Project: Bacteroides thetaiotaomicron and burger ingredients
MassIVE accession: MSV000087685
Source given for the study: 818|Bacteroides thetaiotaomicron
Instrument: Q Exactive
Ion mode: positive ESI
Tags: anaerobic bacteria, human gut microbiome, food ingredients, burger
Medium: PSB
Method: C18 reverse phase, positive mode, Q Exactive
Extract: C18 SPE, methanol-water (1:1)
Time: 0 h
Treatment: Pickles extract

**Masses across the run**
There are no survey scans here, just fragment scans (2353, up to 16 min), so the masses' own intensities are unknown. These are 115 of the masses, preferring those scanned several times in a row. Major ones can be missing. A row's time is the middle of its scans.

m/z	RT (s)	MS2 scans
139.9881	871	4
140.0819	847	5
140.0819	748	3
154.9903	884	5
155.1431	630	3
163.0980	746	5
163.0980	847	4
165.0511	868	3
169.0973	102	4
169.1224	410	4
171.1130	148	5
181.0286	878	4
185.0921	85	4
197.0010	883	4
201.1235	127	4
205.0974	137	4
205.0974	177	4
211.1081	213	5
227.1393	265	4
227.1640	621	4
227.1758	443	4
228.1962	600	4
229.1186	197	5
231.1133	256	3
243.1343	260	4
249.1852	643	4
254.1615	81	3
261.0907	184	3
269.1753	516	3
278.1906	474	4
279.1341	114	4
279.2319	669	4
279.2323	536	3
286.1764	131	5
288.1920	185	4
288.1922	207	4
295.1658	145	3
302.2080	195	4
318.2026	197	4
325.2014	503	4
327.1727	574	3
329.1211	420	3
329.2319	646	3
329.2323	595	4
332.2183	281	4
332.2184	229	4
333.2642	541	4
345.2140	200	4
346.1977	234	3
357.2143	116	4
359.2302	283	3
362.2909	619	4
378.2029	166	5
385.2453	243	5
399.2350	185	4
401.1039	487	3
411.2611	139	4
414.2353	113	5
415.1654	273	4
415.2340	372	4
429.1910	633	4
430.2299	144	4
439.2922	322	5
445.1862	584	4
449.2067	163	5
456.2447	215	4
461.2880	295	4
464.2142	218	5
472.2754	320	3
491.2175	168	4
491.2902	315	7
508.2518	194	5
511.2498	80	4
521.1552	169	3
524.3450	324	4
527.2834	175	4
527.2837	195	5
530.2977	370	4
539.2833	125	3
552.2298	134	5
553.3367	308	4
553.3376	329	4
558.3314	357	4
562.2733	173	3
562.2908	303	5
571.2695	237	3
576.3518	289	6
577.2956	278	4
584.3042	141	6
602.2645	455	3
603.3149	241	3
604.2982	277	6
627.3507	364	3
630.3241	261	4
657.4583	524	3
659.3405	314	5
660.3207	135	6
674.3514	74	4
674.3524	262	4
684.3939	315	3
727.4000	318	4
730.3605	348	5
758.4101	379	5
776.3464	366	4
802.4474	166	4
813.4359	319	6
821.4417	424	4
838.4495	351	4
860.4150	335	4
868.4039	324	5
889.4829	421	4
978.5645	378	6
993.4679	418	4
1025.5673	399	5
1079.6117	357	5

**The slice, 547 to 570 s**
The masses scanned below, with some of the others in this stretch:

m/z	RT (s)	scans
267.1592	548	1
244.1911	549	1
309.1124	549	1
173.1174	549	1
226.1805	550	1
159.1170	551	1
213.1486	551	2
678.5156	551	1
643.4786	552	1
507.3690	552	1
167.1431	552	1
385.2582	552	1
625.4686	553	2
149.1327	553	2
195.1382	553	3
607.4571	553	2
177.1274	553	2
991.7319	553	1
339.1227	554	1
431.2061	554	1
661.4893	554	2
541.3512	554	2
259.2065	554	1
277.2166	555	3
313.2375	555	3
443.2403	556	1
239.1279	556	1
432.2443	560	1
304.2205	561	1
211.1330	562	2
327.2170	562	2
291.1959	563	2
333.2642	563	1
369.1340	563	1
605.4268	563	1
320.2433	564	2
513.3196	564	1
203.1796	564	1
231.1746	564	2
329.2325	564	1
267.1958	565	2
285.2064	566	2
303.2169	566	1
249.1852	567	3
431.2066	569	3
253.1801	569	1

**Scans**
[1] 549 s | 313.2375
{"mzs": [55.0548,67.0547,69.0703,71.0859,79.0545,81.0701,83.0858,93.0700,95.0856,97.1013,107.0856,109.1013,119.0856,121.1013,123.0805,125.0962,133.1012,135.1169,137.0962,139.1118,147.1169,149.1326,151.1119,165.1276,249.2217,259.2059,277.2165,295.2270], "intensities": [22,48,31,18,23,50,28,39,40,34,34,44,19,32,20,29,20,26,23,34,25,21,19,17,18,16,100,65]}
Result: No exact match. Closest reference: FA 18:2;O3 ([M+H-H2O]+ 311.2217), shifted by +2.0157 (+H2). Ion formula C18H33O4+. Probably two more hydrogens (a reduced form); the site is not known. The formula is firmer than the structure.
Peaks: 55.0548: C4H7+; 67.0547: C5H7+; 69.0703: C5H9+; 71.0859: C5H11+; 79.0545: C6H7+; 81.0701: C6H9+; 83.0858: C6H11+; 93.0700: C7H9+; 95.0856: C7H11+; 97.1013: C7H13+; 107.0856: C8H11+; 109.1013: C8H13+; 119.0856: C9H11+; 121.1013: C9H13+; 123.0805: C8H11O+; 125.0962: C8H13O+; 133.1012: C10H13+; 135.1169: C10H15+; 137.0962: C9H13O+; 139.1118: C9H15O+; 147.1169: C11H15+; 149.1326: C11H17+; 151.1119: C10H15O+; 165.1276: C11H17O+; 259.2059: C18H27O+; 277.2165: C18H29O2+; 295.2270: C18H31O3+

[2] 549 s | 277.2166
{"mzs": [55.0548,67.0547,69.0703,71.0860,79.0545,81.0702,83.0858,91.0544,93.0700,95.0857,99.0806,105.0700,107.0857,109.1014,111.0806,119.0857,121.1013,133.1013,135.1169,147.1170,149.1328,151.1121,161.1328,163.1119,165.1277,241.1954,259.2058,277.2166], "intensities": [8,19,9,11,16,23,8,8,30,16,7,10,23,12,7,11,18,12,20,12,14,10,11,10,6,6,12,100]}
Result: The ion is C18H29O2+.
Peaks: 55.0548: C4H7+; 67.0547: C5H7+; 69.0703: C5H9+; 71.0860: C5H11+; 79.0545: C6H7+; 81.0702: C6H9+; 83.0858: C6H11+; 91.0544: C7H7+; 93.0700: C7H9+; 95.0857: C7H11+; 99.0806: C6H11O+; 105.0700: C8H9+; 107.0857: C8H11+; 109.1014: C8H13+; 111.0806: C7H11O+; 119.0857: C9H11+; 121.1013: C9H13+; 133.1013: C10H13+; 135.1169: C10H15+; 147.1170: C11H15+; 149.1328: C11H17+; 151.1121: C10H15O+; 161.1328: C12H17+; 163.1119: C11H15O+; 165.1277: C11H17O+; 241.1954: C18H25+; 259.2058: C18H27O+; 277.2166: precursor

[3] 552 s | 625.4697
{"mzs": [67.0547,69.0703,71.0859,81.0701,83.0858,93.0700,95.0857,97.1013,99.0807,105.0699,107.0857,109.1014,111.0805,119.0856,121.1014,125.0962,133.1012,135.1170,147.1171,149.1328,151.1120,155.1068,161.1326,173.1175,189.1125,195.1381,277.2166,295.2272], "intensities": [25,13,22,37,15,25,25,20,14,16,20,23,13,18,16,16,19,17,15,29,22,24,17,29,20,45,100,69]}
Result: The ion is C36H65O8+.
Peaks: 67.0547: C5H7+; 69.0703: C5H9+; 71.0859: C5H11+; 81.0701: C6H9+; 83.0858: C6H11+; 93.0700: C7H9+; 95.0857: C7H11+; 97.1013: C7H13+; 99.0807: C6H11O+; 105.0699: C8H9+; 107.0857: C8H11+; 109.1014: C8H13+; 111.0805: C7H11O+; 119.0856: C9H11+; 121.1014: C9H13+; 125.0962: C8H13O+; 133.1012: C10H13+; 135.1170: C10H15+; 147.1171: C11H15+; 149.1328: C11H17+; 151.1120: C10H15O+; 155.1068: C9H15O2+; 161.1326: C12H17+; 173.1175: C9H17O3+; 189.1125: C9H17O4+; 195.1381: C12H19O2+; 277.2166: C18H29O2+; 295.2272: C18H31O3+

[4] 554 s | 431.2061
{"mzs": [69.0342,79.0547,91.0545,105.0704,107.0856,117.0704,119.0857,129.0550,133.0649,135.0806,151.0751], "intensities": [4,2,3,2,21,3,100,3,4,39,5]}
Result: Tentative composition C24H31O7+.
Peaks: 107.0856: C8H11+; 119.0857: C9H11+; 133.0649: C9H9O+; 135.0806: C9H11O+; 151.0751: C9H11O2+

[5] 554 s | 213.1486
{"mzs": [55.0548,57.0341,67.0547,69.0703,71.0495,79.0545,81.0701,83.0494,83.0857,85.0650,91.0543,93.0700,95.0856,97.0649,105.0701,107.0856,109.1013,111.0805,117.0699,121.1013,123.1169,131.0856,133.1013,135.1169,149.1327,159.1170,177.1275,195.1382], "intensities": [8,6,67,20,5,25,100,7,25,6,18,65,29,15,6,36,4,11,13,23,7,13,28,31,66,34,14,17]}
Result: The ion is C12H21O3+.
Peaks: 55.0548: C4H7+; 57.0341: C3H5O+; 67.0547: C5H7+; 69.0703: C5H9+; 71.0495: C4H7O+; 79.0545: C6H7+; 81.0701: C6H9+; 83.0494: C5H7O+; 83.0857: C6H11+; 85.0650: C5H9O+; 91.0543: C7H7+; 93.0700: C7H9+; 95.0856: C7H11+; 97.0649: C6H9O+; 105.0701: C8H9+; 107.0856: C8H11+; 109.1013: C8H13+; 111.0805: C7H11O+; 117.0699: C9H9+; 121.1013: C9H13+; 123.1169: C9H15+; 131.0856: C10H11+; 133.1013: C10H13+; 135.1169: C10H15+; 149.1327: C11H17+; 159.1170: C12H15+; 177.1275: C12H17O+; 195.1382: C12H19O2+

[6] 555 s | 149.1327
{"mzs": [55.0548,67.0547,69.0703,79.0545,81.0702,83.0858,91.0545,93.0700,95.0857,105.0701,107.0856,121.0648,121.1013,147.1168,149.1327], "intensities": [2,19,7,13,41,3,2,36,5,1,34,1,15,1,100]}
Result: The ion is C11H17+.
Peaks: 55.0548: C4H7+; 67.0547: C5H7+; 69.0703: C5H9+; 79.0545: C6H7+; 81.0702: C6H9+; 83.0858: C6H11+; 91.0545: C7H7+; 93.0700: C7H9+; 95.0857: C7H11+; 107.0856: C8H11+; 121.1013: C9H13+; 149.1327: precursor

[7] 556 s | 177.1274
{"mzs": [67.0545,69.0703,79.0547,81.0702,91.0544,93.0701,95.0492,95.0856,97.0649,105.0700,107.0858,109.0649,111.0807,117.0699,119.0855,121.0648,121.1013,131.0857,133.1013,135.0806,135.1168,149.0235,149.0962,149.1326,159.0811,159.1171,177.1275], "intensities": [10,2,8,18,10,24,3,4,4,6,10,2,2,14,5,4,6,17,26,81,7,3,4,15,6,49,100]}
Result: The ion is C12H17O+.
Peaks: 67.0545: C5H7+; 79.0547: C6H7+; 81.0702: C6H9+; 91.0544: C7H7+; 93.0701: C7H9+; 95.0856: C7H11+; 97.0649: C6H9O+; 105.0700: C8H9+; 107.0858: C8H11+; 117.0699: C9H9+; 119.0855: C9H11+; 121.0648: C8H9O+; 121.1013: C9H13+; 131.0857: C10H11+; 133.1013: C10H13+; 135.0806: C9H11O+; 135.1168: C10H15+; 149.0962: C10H13O+; 149.1326: C11H17+; 159.1171: C12H15+; 177.1275: precursor

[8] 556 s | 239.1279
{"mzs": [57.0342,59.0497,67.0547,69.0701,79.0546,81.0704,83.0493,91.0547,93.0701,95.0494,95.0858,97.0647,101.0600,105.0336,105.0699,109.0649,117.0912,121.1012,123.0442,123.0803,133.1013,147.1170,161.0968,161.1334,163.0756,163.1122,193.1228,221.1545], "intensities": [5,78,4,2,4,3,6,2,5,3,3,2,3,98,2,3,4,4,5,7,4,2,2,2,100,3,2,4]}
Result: The ion is C13H19O4+. Likely class: Benzene and substituted derivatives.
Peaks: 57.0342: C3H5O+; 59.0497: C3H7O+; 67.0547: C5H7+; 79.0546: C6H7+; 83.0493: C5H7O+; 93.0701: C7H9+; 105.0336: C7H5O+; 117.0912: C6H13O2+; 121.1012: C9H13+; 123.0442: C7H7O2+; 123.0803: C8H11O+; 133.1013: C10H13+; 163.0756: C10H11O2+

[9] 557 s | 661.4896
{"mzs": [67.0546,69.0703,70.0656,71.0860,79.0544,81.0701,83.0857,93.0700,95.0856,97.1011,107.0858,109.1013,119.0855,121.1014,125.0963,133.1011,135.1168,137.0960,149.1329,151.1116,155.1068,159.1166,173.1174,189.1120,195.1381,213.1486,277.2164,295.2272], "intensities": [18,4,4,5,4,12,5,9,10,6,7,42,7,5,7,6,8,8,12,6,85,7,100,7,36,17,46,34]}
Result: The ion is C36H69O10+.
Peaks: 67.0546: C5H7+; 71.0860: C5H11+; 81.0701: C6H9+; 83.0857: C6H11+; 93.0700: C7H9+; 95.0856: C7H11+; 97.1011: C7H13+; 107.0858: C8H11+; 109.1013: C8H13+; 119.0855: C9H11+; 121.1014: C9H13+; 125.0963: C8H13O+; 133.1011: C10H13+; 135.1168: C10H15+; 137.0960: C9H13O+; 149.1329: C11H17+; 151.1116: C10H15O+; 155.1068: C9H15O2+; 159.1166: C12H15+; 173.1174: C9H17O3+; 189.1120: C9H17O4+; 195.1381: C12H19O2+; 213.1486: C12H21O3+; 277.2164: C18H29O2+; 295.2272: C18H31O3+

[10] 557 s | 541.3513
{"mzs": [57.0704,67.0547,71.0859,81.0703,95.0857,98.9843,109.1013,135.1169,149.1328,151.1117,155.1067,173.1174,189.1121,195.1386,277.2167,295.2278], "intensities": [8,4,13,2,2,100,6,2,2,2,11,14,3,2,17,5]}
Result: By mass alone: 173.1174 C9H17O3+, 155.1067 C9H15O2+, 109.1013 C8H13+, 71.0859 C5H11+, 57.0704 C4H9+. Ranked ion formulas (unconfirmed): C26H54O9P+, score 0.09. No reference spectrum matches.

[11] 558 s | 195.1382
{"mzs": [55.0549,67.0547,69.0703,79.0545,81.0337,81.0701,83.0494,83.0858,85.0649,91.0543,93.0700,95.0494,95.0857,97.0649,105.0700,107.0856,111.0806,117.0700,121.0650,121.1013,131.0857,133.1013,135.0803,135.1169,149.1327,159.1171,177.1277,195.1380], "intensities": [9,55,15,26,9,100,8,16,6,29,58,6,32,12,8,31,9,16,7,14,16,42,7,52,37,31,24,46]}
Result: The ion is C12H19O2+.
Peaks: 55.0549: C4H7+; 67.0547: C5H7+; 69.0703: C5H9+; 79.0545: C6H7+; 81.0337: C5H5O+; 81.0701: C6H9+; 83.0494: C5H7O+; 83.0858: C6H11+; 85.0649: C5H9O+; 91.0543: C7H7+; 93.0700: C7H9+; 95.0494: C6H7O+; 95.0857: C7H11+; 97.0649: C6H9O+; 105.0700: C8H9+; 107.0856: C8H11+; 111.0806: C7H11O+; 117.0700: C9H9+; 121.0650: C8H9O+; 121.1013: C9H13+; 131.0857: C10H11+; 133.1013: C10H13+; 135.0803: C9H11O+; 135.1169: C10H15+; 149.1327: C11H17+; 159.1171: C12H15+; 177.1277: C12H17O+; 195.1380: precursor

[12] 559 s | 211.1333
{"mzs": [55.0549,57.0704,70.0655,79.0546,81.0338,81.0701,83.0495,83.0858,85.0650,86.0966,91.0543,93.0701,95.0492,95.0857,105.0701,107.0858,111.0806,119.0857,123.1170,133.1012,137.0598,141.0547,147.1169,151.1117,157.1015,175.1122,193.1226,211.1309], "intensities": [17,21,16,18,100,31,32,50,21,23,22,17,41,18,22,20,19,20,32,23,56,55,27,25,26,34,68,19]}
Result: Formula only (level 4): ion C12H19O3+; adduct uncertain.
Peaks: 55.0549: C4H7+; 57.0704: C4H9+; 79.0546: C6H7+; 81.0338: C5H5O+; 81.0701: C6H9+; 83.0495: C5H7O+; 83.0858: C6H11+; 85.0650: C5H9O+; 91.0543: C7H7+; 93.0701: C7H9+; 95.0492: C6H7O+; 95.0857: C7H11+; 105.0701: C8H9+; 107.0858: C8H11+; 111.0806: C7H11O+; 119.0857: C9H11+; 123.1170: C9H15+; 133.1012: C10H13+; 137.0598: C8H9O2+; 141.0547: C7H9O3+; 147.1169: C11H15+; 151.1117: C10H15O+; 157.1015: C12H13+; 175.1122: C12H15O+; 193.1226: C12H17O2+; 211.1309: precursor

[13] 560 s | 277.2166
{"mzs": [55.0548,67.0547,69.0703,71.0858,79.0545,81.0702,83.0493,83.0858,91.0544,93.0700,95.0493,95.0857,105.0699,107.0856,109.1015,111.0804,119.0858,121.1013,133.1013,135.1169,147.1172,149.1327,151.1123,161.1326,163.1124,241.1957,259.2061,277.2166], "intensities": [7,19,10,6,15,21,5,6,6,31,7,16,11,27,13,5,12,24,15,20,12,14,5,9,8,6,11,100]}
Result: The ion is C18H29O2+.
Peaks: 55.0548: C4H7+; 67.0547: C5H7+; 69.0703: C5H9+; 71.0858: C5H11+; 79.0545: C6H7+; 81.0702: C6H9+; 83.0493: C5H7O+; 83.0858: C6H11+; 91.0544: C7H7+; 93.0700: C7H9+; 95.0493: C6H7O+; 95.0857: C7H11+; 105.0699: C8H9+; 107.0856: C8H11+; 109.1015: C8H13+; 111.0804: C7H11O+; 119.0858: C9H11+; 121.1013: C9H13+; 133.1013: C10H13+; 135.1169: C10H15+; 147.1172: C11H15+; 149.1327: C11H17+; 151.1123: C10H15O+; 161.1326: C12H17+; 163.1124: C11H15O+; 241.1957: C18H25+; 259.2061: C18H27O+; 277.2166: precursor

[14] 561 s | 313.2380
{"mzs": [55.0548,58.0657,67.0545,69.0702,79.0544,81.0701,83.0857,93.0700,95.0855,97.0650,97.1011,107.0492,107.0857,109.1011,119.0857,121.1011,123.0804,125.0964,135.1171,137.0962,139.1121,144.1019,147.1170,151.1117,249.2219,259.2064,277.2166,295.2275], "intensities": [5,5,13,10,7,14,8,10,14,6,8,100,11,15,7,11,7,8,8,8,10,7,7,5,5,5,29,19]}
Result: Ion C18H33O4+, likely [M+H]+ of C18H32O4; structure open.
Peaks: 55.0548: C4H7+; 67.0545: C5H7+; 69.0702: C5H9+; 79.0544: C6H7+; 81.0701: C6H9+; 83.0857: C6H11+; 93.0700: C7H9+; 95.0855: C7H11+; 97.0650: C6H9O+; 97.1011: C7H13+; 107.0492: C7H7O+; 107.0857: C8H11+; 109.1011: C8H13+; 119.0857: C9H11+; 121.1011: C9H13+; 123.0804: C8H11O+; 125.0964: C8H13O+; 135.1171: C10H15+; 137.0962: C9H13O+; 139.1121: C9H15O+; 147.1170: C11H15+; 151.1117: C10H15O+; 249.2219: C17H29O+; 259.2064: C18H27O+; 277.2166: C18H29O2+; 295.2275: C18H31O3+

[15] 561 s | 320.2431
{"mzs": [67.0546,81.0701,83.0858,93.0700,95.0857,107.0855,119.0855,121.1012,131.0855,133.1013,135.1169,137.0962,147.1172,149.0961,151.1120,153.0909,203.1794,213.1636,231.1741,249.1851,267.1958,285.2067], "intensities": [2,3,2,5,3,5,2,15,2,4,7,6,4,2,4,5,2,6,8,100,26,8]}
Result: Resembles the [M+NH4]+ spectrum of FA 13:1;O3 (m/z 278.1962); the precursor differs by +C3H6. So [M+NH4]+ of C16H30O5. The link is tentative.
Peaks: 81.0701: C6H9+; 93.0700: C7H9+; 95.0857: C7H11+; 107.0855: C8H11+; 119.0855: C9H11+; 121.1012: C9H13+; 133.1013: C10H13+; 135.1169: C10H15+; 137.0962: C9H13O+; 147.1172: C11H15+; 149.0961: C10H13O+; 153.0909: C9H13O2+; 203.1794: C15H23+; 231.1741: C16H23O+; 249.1851: C16H25O2+; 267.1958: C16H27O3+; 285.2067: C16H29O4+

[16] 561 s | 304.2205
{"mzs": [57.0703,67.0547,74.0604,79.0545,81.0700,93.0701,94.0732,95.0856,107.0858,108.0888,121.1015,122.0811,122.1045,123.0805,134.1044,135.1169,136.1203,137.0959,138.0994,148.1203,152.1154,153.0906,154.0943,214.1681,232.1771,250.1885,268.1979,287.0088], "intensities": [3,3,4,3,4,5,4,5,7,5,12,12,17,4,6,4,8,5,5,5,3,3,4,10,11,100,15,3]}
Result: Tentative composition C16H31O5+. What was isolated is the M+1 isotope of that ion.

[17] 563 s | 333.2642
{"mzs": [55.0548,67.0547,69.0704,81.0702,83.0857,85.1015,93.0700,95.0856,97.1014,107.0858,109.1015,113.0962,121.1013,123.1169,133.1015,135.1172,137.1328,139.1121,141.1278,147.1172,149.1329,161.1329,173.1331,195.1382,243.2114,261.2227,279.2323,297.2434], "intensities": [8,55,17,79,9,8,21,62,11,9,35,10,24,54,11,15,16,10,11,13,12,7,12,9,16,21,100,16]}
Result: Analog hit: 13,14-dihydro Prostaglandin F1-alpha | CCCCCC(O)CCC1C(O)CC(O)C1CCCCCCC(=O)O | [M+H]+ | delta -26.0157 | -C2H2. Formula C18H36O5, [M+H]+. Likely change: C2H2 fewer. The formula is firmer than the structure.
Peaks: 55.0548: C4H7+; 67.0547: C5H7+; 69.0704: C5H9+; 81.0702: C6H9+; 83.0857: C6H11+; 93.0700: C7H9+; 95.0856: C7H11+; 97.1014: C7H13+; 107.0858: C8H11+; 109.1015: C8H13+; 121.1013: C9H13+; 123.1169: C9H15+; 133.1015: C10H13+; 135.1172: C10H15+; 137.1328: C10H17+; 147.1172: C11H15+; 149.1329: C11H17+; 161.1329: C12H17+; 173.1331: C13H17+; 243.2114: C18H27+; 261.2227: C18H29O+; 279.2323: C18H31O2+; 297.2434: C18H33O3+

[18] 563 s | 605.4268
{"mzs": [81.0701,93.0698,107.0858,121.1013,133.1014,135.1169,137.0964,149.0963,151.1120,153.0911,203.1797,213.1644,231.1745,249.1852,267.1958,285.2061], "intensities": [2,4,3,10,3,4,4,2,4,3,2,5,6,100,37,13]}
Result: Comes out with scan 15, and the two masses fit one molecule, C16H30O5, as [M+NH4]+ there and [2M+H]+ here. That would make the ion C32H61O10+.
Peaks: 121.1013: C9H13+; 213.1644: C16H21+; 231.1745: C16H23O+; 249.1852: C16H25O2+; 267.1958: C16H27O3+; 285.2061: C16H29O4+

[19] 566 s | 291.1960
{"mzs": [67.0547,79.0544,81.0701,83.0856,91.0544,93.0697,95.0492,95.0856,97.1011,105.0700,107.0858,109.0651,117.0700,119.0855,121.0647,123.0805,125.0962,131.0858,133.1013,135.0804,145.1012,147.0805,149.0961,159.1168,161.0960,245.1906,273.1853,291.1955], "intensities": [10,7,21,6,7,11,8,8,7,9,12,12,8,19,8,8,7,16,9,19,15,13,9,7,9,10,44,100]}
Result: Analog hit: FA 18:2;O3 | [M+H-2H2O]+ | delta -2.0157 | -H2. That gives C18H27O3+. Treat the relationship as a lead only.
Peaks: 67.0547: C5H7+; 79.0544: C6H7+; 81.0701: C6H9+; 83.0856: C6H11+; 91.0544: C7H7+; 93.0697: C7H9+; 95.0492: C6H7O+; 95.0856: C7H11+; 97.1011: C7H13+; 105.0700: C8H9+; 107.0858: C8H11+; 109.0651: C7H9O+; 117.0700: C9H9+; 119.0855: C9H11+; 121.0647: C8H9O+; 123.0805: C8H11O+; 125.0962: C8H13O+; 131.0858: C10H11+; 133.1013: C10H13+; 135.0804: C9H11O+; 145.1012: C11H13+; 147.0805: C10H11O+; 149.0961: C10H13O+; 159.1168: C12H15+; 161.0960: C11H13O+; 245.1906: C17H25O+; 273.1853: C18H25O2+; 291.1955: precursor

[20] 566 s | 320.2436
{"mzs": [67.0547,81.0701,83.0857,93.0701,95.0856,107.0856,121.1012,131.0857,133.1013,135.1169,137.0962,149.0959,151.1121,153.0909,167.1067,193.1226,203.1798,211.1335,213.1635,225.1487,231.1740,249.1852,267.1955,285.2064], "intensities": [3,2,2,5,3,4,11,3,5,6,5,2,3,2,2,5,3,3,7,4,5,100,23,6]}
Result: Ion C16H34NO5+, likely [M+NH4]+ of C16H30O5; structure open.
Peaks: 93.0701: C7H9+; 107.0856: C8H11+; 121.1012: C9H13+; 133.1013: C10H13+; 135.1169: C10H15+; 137.0962: C9H13O+; 225.1487: C13H21O3+; 231.1740: C16H23O+; 249.1852: C16H25O2+; 267.1955: C16H27O3+; 285.2064: C16H29O4+

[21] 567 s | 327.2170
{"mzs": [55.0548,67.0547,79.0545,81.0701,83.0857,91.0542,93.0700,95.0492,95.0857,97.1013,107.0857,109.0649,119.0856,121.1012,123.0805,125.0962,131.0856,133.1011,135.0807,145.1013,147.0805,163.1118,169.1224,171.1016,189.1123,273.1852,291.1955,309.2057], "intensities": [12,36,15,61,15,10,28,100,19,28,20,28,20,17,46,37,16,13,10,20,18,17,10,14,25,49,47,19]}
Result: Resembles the [M+H-H2O]+ spectrum of FA 18:3;O2 (m/z 293.2111); the precursor differs by +H2O2. Ion formula C18H31O5+. Reads as two hydroxyls across a double bond. The formula is firmer than the structure.
Peaks: 55.0548: C4H7+; 67.0547: C5H7+; 79.0545: C6H7+; 81.0701: C6H9+; 83.0857: C6H11+; 91.0542: C7H7+; 93.0700: C7H9+; 95.0492: C6H7O+; 95.0857: C7H11+; 97.1013: C7H13+; 107.0857: C8H11+; 109.0649: C7H9O+; 119.0856: C9H11+; 121.1012: C9H13+; 123.0805: C8H11O+; 125.0962: C8H13O+; 131.0856: C10H11+; 133.1011: C10H13+; 135.0807: C9H11O+; 145.1013: C11H13+; 163.1118: C11H15O+; 169.1224: C10H17O2+; 171.1016: C9H15O3+; 309.2057: C18H29O4+

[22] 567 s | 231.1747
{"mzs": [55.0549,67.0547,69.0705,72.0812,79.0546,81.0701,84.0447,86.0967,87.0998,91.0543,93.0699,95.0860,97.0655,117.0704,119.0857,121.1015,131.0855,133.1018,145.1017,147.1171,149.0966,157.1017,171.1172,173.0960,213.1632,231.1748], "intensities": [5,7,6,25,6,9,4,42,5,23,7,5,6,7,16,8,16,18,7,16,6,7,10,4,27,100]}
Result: Mass differences fit H2O to 213.1632. By mass alone: 171.1172 C13H15+, 157.1017 C12H13+, 149.0966 C10H13O+, 147.1171 C11H15+, 145.1017 C11H13+, 133.1018 C10H13+, 131.0855 C10H11+, 121.1015 C9H13+, 119.0857 C9H11+, 117.0704 C9H9+, 97.0655 C6H9O+, 95.0860 C7H11+, 93.0699 C7H9+, 91.0543 C7H7+, 81.0701 C6H9+, 79.0546 C6H7+, 69.0705 C5H9+, 67.0547 C5H7+, 55.0549 C4H7+. Commonly read as 91.0543 (benzyl or tropylium), though other structures fit. No formula scored well. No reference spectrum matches.

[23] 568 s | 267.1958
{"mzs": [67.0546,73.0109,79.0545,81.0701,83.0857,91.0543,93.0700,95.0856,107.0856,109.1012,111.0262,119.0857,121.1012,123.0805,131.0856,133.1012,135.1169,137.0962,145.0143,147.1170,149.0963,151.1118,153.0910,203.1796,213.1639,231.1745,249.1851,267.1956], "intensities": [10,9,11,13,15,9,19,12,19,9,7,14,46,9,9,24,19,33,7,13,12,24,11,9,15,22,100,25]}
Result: Elutes with scan 15, and together they fit one molecule, C16H30O5, as [M+NH4]+ there and [M+H-2H2O]+ here. That would make the ion C16H27O3+.
Peaks: 67.0546: C5H7+; 79.0545: C6H7+; 81.0701: C6H9+; 83.0857: C6H11+; 91.0543: C7H7+; 93.0700: C7H9+; 95.0856: C7H11+; 107.0856: C8H11+; 109.1012: C8H13+; 119.0857: C9H11+; 121.1012: C9H13+; 123.0805: C8H11O+; 131.0856: C10H11+; 133.1012: C10H13+; 135.1169: C10H15+; 137.0962: C9H13O+; 147.1170: C11H15+; 149.0963: C10H13O+; 151.1118: C10H15O+; 203.1796: C15H23+; 213.1639: C16H21+; 231.1745: C16H23O+; 249.1851: C16H25O2+; 267.1956: precursor

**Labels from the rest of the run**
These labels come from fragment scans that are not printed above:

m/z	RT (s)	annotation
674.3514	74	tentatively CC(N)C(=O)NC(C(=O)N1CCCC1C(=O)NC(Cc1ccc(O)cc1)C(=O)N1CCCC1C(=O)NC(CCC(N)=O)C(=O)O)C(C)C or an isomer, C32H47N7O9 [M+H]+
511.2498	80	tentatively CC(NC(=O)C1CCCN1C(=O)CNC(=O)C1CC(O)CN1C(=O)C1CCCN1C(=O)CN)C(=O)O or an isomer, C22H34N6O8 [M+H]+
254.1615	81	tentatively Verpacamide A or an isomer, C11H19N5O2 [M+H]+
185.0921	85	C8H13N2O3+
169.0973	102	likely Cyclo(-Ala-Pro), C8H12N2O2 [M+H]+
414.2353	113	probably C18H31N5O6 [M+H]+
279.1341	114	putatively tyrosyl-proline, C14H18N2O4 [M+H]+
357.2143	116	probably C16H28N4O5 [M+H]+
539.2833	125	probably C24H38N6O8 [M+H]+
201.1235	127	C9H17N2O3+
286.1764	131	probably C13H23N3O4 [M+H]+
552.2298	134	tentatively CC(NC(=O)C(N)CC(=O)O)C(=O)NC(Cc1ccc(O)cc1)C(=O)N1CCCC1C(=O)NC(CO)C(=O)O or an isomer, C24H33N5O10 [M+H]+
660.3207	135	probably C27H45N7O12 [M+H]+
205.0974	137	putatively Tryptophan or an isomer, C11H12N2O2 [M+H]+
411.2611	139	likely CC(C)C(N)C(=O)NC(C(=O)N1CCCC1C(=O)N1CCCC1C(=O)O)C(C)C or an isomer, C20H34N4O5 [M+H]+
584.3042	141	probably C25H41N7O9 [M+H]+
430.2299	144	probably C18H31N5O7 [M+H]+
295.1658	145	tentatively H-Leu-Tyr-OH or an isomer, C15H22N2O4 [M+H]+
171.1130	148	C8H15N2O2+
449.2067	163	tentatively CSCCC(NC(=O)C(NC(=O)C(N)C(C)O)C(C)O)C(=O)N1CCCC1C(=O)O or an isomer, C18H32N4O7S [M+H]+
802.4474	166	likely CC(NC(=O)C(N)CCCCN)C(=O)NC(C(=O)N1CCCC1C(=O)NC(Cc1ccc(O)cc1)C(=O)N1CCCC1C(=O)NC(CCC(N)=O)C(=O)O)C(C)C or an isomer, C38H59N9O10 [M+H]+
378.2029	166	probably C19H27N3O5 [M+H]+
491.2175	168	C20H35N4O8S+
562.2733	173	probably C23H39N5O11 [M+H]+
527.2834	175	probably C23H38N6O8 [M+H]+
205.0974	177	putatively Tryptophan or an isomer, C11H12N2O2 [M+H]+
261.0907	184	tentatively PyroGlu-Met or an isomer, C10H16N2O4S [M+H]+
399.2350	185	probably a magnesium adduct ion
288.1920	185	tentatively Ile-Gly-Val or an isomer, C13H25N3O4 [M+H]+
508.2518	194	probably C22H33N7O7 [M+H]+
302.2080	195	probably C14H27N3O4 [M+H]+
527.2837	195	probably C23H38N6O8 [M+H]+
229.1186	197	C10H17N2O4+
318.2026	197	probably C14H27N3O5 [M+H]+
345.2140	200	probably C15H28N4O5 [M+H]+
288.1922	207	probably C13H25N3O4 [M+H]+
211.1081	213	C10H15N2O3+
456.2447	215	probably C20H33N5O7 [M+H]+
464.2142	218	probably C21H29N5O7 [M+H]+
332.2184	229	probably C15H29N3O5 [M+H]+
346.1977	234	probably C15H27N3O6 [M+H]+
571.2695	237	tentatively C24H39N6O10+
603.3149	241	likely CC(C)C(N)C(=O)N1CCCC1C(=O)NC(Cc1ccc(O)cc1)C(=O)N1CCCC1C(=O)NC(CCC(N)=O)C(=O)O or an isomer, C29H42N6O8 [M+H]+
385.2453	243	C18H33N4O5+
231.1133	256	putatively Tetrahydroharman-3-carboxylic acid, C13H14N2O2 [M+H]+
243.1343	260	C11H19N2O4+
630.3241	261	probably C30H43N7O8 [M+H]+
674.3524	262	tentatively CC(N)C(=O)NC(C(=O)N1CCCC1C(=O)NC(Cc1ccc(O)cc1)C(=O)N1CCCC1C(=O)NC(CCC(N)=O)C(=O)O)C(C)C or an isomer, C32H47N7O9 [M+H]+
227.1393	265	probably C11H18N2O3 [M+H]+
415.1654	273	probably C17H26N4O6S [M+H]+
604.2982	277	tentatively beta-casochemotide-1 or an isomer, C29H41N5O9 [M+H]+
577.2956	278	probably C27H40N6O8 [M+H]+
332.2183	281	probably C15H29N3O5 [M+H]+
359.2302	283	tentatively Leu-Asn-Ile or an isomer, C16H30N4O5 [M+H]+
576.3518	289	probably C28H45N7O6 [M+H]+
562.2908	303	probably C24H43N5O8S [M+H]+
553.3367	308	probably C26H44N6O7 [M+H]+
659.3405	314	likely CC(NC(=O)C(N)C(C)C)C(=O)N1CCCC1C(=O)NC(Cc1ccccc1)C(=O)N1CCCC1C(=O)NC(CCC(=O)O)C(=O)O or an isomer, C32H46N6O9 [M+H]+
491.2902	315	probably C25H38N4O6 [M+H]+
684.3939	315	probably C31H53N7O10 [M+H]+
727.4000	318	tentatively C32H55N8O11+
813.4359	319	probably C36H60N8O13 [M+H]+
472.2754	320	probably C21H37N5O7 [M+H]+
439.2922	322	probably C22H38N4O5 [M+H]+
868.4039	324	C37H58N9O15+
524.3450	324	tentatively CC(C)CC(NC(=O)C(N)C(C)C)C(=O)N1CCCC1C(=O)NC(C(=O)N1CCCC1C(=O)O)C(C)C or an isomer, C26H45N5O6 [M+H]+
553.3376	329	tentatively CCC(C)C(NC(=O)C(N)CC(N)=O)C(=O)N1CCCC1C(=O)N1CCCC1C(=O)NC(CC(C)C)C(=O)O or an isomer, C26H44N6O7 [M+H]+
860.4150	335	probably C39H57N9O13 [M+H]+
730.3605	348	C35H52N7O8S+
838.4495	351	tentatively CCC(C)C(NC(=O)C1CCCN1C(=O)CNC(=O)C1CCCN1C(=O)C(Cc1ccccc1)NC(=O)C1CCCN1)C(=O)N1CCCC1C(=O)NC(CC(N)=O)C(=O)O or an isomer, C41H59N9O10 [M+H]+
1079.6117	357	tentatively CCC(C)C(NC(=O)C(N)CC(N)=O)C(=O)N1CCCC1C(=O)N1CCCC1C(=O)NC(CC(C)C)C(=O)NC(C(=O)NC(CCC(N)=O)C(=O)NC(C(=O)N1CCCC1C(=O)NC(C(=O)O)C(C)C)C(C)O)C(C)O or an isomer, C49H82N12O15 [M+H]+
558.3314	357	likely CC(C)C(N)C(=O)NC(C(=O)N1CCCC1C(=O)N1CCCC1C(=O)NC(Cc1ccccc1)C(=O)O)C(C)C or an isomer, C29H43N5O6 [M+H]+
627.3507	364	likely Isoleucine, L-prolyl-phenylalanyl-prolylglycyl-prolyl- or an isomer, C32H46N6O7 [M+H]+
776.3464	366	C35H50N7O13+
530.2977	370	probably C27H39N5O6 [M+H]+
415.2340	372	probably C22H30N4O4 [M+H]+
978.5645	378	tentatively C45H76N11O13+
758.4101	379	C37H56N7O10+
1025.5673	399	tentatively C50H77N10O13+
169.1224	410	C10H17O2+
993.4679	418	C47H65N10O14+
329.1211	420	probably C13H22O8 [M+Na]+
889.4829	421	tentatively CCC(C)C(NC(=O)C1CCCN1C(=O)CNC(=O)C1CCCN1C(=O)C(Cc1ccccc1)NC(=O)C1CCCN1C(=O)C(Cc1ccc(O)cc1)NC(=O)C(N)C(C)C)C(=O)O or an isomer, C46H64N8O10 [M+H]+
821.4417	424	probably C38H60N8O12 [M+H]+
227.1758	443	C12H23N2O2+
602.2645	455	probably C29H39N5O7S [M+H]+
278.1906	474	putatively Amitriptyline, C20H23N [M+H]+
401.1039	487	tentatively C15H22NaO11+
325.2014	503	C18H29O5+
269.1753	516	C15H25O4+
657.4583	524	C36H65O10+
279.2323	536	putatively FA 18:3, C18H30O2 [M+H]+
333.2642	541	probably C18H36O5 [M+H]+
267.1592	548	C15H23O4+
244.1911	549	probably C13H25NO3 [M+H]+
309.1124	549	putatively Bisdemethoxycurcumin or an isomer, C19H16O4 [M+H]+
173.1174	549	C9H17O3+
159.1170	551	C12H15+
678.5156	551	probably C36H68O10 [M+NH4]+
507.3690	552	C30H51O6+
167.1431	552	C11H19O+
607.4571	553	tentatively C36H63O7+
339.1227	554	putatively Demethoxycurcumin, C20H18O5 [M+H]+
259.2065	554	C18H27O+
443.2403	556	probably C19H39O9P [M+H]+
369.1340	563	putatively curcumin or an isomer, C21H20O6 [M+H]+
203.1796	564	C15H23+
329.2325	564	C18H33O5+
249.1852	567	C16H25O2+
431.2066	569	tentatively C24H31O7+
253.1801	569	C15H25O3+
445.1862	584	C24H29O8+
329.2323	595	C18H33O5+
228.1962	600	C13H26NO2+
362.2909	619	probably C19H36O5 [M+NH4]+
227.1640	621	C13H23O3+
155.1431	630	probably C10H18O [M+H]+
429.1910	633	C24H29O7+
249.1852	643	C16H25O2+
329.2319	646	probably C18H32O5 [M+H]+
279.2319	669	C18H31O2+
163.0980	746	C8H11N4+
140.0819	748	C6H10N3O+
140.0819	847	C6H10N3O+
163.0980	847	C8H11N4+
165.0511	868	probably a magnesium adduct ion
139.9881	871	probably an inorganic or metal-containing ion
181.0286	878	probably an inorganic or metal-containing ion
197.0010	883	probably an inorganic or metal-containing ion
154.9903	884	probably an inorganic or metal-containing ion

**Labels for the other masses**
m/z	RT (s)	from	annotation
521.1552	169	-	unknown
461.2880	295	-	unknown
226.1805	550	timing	probably [M+H-H2O]+ of the molecule that gives 244.1911 (C13H25NO3)
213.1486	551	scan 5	C12H21O3+
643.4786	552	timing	probably [M+H-H2O]+ of the molecule that gives 678.5156 (C36H68O10)
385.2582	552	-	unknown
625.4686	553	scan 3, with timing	probably [M+H-2H2O]+ of the molecule that gives 678.5156 (C36H68O10)
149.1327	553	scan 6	C11H17+
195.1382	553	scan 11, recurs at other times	C12H19O2+ (perhaps background, or a peak's tail)
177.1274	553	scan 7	C12H17O+
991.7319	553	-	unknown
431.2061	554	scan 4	tentatively C24H31O7+
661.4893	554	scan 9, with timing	probably [M+H]+ of the molecule that gives 678.5156 (C36H68O10)
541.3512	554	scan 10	unknown
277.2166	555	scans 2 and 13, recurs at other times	C18H29O2+ (perhaps background, or a peak's tail)
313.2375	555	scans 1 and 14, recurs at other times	probably C18H32O4 [M+H]+ (perhaps background, or a peak's tail)
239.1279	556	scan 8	C13H19O4+
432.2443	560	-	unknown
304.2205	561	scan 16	perhaps an isotope peak of C16H31O5+
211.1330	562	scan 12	C12H19O3+
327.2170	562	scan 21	C18H31O5+
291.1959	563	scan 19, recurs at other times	C18H27O3+ (perhaps background, or a peak's tail)
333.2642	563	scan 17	probably C18H36O5 [M+H]+
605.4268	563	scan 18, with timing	probably [2M+H]+ of the molecule that gives 320.2433 (C16H30O5)
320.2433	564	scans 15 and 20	probably C16H30O5 [M+NH4]+
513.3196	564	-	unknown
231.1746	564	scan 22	unknown
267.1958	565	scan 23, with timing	probably [M+H-2H2O]+ of the molecule that gives 320.2433 (C16H30O5)
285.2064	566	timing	probably [M+H-H2O]+ of the molecule that gives 320.2433 (C16H30O5)
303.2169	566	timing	probably [M+H]+ of the molecule that gives 320.2433 (C16H30O5)
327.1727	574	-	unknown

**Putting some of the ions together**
- At 549 s, 2 masses probably come from one molecule, C13H25NO3: 244.1911 [M+H]+ and 226.1805 [M+H-H2O]+.
- At 551 s, 4 masses probably come from one molecule, C36H68O10: 678.5156 [M+NH4]+, 661.4893 [M+H]+, 643.4786 [M+H-H2O]+ and 625.4686 [M+H-2H2O]+.
- At 564 s, 5 masses probably come from one molecule, C16H30O5: 320.2433 [M+NH4]+, 303.2169 [M+H]+, 285.2064 [M+H-H2O]+, 267.1958 [M+H-2H2O]+ and 605.4268 [2M+H]+.